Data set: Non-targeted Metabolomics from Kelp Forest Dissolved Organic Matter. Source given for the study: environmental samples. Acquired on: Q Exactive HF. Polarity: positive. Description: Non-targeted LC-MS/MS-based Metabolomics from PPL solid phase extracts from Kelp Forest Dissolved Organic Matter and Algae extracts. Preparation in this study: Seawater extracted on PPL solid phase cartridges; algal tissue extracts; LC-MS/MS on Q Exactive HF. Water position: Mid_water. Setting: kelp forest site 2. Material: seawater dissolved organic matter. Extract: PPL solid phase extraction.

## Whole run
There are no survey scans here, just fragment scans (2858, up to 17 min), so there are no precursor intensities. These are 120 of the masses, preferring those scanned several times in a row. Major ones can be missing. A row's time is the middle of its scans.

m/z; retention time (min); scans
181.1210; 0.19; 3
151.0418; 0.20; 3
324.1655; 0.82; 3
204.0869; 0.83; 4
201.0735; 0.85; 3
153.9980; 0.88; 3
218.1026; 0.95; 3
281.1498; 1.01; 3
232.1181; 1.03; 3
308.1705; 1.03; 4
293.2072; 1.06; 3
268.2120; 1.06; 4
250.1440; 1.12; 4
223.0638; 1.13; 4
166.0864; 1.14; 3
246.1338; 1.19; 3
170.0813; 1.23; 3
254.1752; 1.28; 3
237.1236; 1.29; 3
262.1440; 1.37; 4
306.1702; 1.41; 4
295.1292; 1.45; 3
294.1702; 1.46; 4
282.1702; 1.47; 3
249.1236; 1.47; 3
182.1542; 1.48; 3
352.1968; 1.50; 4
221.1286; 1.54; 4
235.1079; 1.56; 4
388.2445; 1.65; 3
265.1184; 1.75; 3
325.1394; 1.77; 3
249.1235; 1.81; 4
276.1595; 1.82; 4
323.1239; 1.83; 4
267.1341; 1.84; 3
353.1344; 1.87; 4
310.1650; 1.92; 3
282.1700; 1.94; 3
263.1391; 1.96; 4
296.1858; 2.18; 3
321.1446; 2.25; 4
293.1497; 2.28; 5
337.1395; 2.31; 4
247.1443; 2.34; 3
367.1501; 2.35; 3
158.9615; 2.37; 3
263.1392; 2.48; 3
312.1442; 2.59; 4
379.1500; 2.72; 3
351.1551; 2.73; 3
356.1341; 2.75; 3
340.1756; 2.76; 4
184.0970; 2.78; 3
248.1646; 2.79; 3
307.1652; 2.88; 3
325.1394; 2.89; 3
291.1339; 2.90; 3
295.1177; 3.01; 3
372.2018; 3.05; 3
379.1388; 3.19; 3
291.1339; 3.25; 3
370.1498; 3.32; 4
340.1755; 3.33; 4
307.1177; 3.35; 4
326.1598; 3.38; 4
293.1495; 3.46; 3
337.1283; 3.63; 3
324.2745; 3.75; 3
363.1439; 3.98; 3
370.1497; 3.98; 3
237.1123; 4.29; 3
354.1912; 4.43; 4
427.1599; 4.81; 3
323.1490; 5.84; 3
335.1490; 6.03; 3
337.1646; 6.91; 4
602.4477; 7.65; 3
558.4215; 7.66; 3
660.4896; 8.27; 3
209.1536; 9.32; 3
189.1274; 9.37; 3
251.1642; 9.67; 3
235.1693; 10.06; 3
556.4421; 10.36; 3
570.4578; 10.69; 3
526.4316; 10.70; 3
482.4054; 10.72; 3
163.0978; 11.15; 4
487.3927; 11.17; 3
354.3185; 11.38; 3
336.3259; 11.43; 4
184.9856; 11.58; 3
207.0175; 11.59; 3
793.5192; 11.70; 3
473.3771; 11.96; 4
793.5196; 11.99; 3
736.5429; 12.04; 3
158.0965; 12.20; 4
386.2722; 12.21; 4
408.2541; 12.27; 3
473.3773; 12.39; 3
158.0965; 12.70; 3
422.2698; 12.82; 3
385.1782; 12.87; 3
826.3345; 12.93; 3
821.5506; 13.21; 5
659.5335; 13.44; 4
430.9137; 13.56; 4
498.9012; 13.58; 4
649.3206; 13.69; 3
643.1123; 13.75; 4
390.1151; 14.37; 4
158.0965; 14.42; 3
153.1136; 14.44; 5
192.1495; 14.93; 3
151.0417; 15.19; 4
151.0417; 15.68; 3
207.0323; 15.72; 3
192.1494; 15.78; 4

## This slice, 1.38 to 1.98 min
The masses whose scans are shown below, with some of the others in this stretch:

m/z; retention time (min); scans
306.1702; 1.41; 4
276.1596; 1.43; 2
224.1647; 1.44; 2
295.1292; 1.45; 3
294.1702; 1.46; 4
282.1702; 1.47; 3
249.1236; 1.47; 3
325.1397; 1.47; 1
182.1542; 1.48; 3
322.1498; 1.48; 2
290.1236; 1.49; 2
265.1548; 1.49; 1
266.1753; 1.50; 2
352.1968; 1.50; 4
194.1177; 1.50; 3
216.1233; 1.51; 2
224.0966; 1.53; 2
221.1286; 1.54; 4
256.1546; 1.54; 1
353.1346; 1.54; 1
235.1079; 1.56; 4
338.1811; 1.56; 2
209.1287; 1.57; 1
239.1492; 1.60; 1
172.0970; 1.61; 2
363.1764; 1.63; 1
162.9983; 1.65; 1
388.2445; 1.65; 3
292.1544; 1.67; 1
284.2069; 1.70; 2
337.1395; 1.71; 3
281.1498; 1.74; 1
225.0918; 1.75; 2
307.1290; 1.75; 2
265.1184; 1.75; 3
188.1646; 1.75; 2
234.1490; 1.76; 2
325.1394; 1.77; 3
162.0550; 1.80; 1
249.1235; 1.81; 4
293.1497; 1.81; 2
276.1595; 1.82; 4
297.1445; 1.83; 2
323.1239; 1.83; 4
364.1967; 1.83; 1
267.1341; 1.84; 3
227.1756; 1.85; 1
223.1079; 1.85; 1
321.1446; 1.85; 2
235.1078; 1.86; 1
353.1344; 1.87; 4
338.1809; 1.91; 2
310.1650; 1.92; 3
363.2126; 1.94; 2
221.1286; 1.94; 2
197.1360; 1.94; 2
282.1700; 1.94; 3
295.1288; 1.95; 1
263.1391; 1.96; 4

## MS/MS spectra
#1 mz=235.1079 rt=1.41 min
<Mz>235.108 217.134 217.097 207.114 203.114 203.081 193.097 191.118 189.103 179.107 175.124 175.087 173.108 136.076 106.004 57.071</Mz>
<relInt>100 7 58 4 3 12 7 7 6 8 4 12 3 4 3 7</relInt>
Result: The ion is C12H15N2O3+. Estimated probability 1.00.

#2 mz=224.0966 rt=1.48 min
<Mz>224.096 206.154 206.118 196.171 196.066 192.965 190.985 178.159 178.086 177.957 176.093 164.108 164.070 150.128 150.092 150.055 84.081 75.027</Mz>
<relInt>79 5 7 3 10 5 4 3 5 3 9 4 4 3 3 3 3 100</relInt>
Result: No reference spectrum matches. No formula scored well.

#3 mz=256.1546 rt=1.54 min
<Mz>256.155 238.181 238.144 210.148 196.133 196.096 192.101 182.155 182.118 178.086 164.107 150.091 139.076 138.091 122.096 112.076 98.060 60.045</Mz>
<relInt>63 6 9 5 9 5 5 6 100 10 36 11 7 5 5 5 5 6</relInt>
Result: The ion is C13H22NO4+. Estimated probability 0.99.

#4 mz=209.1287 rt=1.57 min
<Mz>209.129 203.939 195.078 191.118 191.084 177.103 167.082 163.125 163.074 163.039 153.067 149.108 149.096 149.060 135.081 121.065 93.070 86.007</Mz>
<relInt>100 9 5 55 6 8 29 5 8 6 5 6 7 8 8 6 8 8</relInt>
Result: Peaks explained: 191.118 C11H15N2O+, 177.103 C10H13N2O+, 167.082 C8H11N2O2+, 149.060 C9H9O2+. The ion is C11H17N2O2+. Estimated probability 0.99.

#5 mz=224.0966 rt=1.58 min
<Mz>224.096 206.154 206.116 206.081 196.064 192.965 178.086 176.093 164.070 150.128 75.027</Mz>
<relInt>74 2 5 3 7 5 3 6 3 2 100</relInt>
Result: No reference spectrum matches. No formula scored well.

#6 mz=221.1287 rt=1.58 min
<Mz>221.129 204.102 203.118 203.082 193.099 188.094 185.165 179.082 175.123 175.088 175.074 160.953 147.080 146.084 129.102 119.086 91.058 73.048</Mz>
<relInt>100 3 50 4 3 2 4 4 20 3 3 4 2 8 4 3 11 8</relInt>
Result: Assigned ions: 204.102 C12H14NO2+, 203.118 C12H15N2O+, 179.082 C9H11N2O2+, 175.123 C11H15N2+, 129.102 C6H13N2O+, 119.086 C9H11+. C12H17N2O2+; most likely C12H16N2O2 as [M+H]+. No structure assigned. Estimated probability 0.72.

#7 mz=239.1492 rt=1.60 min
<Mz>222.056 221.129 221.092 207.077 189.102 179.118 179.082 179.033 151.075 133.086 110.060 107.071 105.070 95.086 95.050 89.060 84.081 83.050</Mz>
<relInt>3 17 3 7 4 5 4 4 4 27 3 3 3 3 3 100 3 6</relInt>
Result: Peaks explained: 133.086 C6H13O3+, 89.060 C4H9O2+. The ion is C10H23O6+. May be an in-source fragment. Estimated probability 0.94.

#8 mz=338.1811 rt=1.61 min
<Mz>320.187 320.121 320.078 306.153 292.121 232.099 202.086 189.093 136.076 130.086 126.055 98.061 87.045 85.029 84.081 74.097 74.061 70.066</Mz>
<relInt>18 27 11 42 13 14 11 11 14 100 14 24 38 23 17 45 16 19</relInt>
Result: C14H28NO8+; most likely C14H27NO8 as [M+H]+. No structure assigned. A better scan would help confirm this. Estimated probability 0.82.

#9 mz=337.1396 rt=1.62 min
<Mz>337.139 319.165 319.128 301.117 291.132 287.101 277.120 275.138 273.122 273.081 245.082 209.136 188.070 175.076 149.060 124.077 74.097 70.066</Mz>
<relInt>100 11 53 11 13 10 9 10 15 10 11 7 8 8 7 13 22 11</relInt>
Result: Tentative composition C16H21N2O6+.

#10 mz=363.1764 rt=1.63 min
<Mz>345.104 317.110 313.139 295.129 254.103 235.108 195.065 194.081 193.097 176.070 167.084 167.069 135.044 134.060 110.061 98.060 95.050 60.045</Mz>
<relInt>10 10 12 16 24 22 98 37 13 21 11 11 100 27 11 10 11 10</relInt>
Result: Fragments: 195.065 C10H11O4+, 194.081 C10H12NO3+, 135.044 C8H7O2+, 134.060 C8H8NO+. C15H27N2O8+; most likely C15H26N2O8 as [M+H]+. No structure assigned. Estimated probability 0.94. Likely class: Organooxygen compounds.
Structure candidates for C15H26N2O8 [M+H]+, most likely first: COC(=O)C1(OC)CC(O)C(NC(C)=O)C(C(NC(C)=O)C(C)O)O1 (in silico) 14%; none of these 86%

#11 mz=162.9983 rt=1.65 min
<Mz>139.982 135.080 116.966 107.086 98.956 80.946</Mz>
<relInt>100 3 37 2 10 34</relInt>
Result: Likely inorganic or metal-containing ion. Estimated probability 0.80.

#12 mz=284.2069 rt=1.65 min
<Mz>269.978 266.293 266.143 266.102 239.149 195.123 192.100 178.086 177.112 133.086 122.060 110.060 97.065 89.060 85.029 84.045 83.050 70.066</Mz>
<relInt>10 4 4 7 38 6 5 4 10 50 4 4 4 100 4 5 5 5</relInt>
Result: [M+NH4]+ of C12H26O6; best candidate, uncertain: 3,6,9,12,15-Pentaoxaheptadecan-1-ol, CCOCCOCCOCCOCCOCCO. Estimated probability 0.52. Likely class: Organooxygen compounds.
Structure candidates for C12H26O6 [M+NH4]+, most likely first: 3,6,9,12,15-Pentaoxaheptadecan-1-ol, CCOCCOCCOCCOCCOCCO 52%; none of these 48%

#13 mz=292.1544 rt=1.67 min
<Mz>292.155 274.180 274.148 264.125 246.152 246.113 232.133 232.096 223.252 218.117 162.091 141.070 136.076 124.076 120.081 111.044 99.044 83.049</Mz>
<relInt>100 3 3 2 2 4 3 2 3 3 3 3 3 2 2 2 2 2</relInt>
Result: Fragments: 246.113 C14H16NO3+, 141.070 C11H9+. The ion is C16H22NO4+. Estimated probability 0.97.
Structure candidates for C16H21NO4 [M+H]+, most likely first: 4-cyano-4-(3,4-dimethoxyphenyl)-5-methylhexanoic acid, COc1ccc(C(C#N)(CCC(=O)O)C(C)C)cc1OC 17%; CCN(CC)c1ccc2c(c1)OC(=O)C(CC(=O)O)C2C 5%; none of these 78%

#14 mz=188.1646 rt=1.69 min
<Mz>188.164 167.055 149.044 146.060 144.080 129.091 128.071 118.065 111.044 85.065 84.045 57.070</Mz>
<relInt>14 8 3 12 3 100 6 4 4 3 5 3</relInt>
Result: Fragment formulas: 129.091 C7H13O2+, 84.045 C4H6NO+. C10H22NO2+; most likely C10H22NO2 as [M]+. No structure assigned. Estimated probability 0.85.

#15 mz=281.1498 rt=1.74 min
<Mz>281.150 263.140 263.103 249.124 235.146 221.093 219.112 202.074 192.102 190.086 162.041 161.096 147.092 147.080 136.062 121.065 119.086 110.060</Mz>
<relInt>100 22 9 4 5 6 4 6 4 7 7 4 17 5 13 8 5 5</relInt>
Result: Tentative composition C14H21N2O4+. Estimated probability 0.54.
Structure candidates for C14H20N2O4 [M+H]+, most likely first: CN(C)CCCN1CC23C=CC(O2)C(C(=O)O)C3C1=O 20%; none of these 80%

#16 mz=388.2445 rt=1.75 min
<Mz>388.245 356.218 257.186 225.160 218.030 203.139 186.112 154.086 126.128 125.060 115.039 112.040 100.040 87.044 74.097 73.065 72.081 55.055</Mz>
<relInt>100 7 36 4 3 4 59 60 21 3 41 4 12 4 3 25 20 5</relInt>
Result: Assigned ions: 257.186 C13H25N2O3+, 186.112 C9H16NO3+, 154.086 C8H12NO2+, 126.128 C8H16N+, 115.039 C5H7O3+, 73.065 C4H9O+. The ion is C18H34N3O6+. Estimated probability 0.99.

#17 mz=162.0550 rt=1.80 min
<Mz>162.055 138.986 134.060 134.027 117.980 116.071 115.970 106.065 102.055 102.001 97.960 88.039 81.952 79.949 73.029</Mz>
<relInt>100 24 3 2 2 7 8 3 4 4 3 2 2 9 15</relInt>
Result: Tentative composition C9H8NO2+.

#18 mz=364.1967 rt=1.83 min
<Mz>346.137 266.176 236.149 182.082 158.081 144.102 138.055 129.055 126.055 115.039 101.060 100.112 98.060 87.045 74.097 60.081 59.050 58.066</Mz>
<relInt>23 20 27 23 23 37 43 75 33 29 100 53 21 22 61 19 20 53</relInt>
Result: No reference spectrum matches. Formula candidates: C16H30NO8+ 0.56. Small ions: 138.055 C7H8NO2+, 129.055 C6H9O3+, 101.060 C5H9O2+, 100.112 C6H14N+, 74.097 C4H12N+.

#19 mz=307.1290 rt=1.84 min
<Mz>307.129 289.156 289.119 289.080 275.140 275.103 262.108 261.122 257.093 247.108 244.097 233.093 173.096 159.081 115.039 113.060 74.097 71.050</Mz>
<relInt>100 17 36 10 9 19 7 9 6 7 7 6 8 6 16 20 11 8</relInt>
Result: Assigned ions: 289.119 C15H17N2O4+, 275.103 C14H15N2O4+, 173.096 C12H13O+, 115.039 C5H7O3+, 113.060 C6H9O2+, 74.097 C4H12N+. The ion is C15H19N2O5+. Estimated probability 0.99.

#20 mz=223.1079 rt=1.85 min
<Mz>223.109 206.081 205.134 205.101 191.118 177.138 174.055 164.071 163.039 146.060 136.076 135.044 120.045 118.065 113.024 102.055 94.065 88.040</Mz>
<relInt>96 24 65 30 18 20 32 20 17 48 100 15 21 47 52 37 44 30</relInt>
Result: C11H15N2O3+; most likely C11H14N2O3 as [M+H]+. No structure assigned. Estimated probability 0.95.
Structure candidates for C11H14N2O3 [M+H]+, most likely first: methyl 2-amino-4-(2-aminophenyl)-4-oxobutanoate, COC(=O)C(N)CC(=O)c1ccccc1N (in silico) 14%; methyl kynurenine, CC(N)(CC(=O)c1ccccc1N)C(=O)O 4%; none of these 82%

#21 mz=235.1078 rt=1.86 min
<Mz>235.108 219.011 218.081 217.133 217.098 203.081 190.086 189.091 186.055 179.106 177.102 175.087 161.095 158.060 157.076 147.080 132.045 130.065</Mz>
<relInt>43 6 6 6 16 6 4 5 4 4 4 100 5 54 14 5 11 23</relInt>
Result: C12H15N2O3+; most likely C12H14N2O3 as [M+H]+. No structure assigned. Estimated probability 0.89.
Structure candidates for C12H14N2O3 [M+H]+, most likely first: COC(=O)C(N)CC1C(=O)Nc2ccccc21 (in silico) 15%; COC(=O)CC1c2ccccc2NC(=O)C1N 5%; COC(=O)C1CC2c3ccccc3NOC2N1 5%; COC(=O)C1CC2(O)c3ccccc3NC2N1 5%; none of these 70%

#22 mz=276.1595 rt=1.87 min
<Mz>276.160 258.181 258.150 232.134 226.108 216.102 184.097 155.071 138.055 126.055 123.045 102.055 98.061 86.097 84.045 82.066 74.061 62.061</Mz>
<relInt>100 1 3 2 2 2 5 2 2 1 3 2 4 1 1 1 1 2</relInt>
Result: The ion is C16H22NO3+. Estimated probability 0.91.

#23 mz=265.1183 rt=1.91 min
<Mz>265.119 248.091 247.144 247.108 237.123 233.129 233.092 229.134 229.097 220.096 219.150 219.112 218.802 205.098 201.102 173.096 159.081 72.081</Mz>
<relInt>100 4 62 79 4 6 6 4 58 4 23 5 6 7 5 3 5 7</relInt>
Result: The ion is C13H17N2O4+. Estimated probability 0.99.

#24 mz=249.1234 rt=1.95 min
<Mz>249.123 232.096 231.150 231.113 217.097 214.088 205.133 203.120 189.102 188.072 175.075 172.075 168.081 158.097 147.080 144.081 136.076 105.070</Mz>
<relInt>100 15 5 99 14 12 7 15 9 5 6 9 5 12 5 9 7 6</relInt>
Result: Fragments: 231.113 C13H15N2O2+, 217.097 C12H13N2O2+, 214.088 C13H12NO2+, 189.102 C11H13N2O+, 158.097 C11H12N+, 144.081 C10H10N+. The ion is C13H17N2O3+. Estimated probability 1.00.

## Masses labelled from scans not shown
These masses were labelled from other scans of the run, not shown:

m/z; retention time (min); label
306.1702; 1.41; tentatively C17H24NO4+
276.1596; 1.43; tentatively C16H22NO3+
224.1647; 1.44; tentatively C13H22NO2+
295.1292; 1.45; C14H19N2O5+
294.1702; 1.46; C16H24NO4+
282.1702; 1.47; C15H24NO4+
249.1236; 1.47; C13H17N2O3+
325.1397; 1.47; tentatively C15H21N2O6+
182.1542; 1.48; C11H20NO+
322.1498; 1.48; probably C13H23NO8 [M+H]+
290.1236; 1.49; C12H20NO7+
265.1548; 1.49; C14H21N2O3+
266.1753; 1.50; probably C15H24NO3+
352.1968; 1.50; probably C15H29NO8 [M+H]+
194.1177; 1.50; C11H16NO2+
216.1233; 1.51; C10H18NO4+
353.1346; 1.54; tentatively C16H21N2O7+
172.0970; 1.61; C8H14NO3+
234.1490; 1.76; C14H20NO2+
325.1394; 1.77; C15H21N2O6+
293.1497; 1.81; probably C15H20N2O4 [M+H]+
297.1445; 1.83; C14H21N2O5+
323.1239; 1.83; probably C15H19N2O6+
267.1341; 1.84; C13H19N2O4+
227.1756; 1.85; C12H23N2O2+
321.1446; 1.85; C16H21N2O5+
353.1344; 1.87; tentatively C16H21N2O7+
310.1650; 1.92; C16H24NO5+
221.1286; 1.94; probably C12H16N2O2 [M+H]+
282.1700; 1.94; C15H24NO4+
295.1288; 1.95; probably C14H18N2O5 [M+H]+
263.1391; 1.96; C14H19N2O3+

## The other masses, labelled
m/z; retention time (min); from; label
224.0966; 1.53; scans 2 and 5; no label
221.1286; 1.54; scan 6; probably C12H16N2O2 [M+H]+
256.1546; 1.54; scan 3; C13H22NO4+
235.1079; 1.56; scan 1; C12H15N2O3+
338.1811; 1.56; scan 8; probably C14H27NO8 [M+H]+
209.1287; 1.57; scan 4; C11H17N2O2+
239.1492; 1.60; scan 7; C10H23O6+
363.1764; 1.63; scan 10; probably C15H26N2O8 [M+H]+
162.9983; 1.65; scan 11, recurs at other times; probably an inorganic or metal-containing ion (perhaps background, or a peak's tail)
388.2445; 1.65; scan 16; C18H34N3O6+
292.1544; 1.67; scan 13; C16H22NO4+
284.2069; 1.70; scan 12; tentatively 3,6,9,12,15-Pentaoxaheptadecan-1-ol, C12H26O6 [M+NH4]+, usually a lab contaminant
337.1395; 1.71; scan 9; tentatively C16H21N2O6+
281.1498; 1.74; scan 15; tentatively C14H21N2O4+
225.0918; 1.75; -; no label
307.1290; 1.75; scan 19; C15H19N2O5+
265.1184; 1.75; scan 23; C13H17N2O4+
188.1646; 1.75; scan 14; probably C10H22NO2 [M]+
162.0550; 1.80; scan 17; tentatively C9H8NO2+
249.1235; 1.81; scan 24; C13H17N2O3+
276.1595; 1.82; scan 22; C16H22NO3+
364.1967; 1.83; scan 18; no label
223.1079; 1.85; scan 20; probably C11H14N2O3 [M+H]+
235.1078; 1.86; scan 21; probably C12H14N2O3 [M+H]+
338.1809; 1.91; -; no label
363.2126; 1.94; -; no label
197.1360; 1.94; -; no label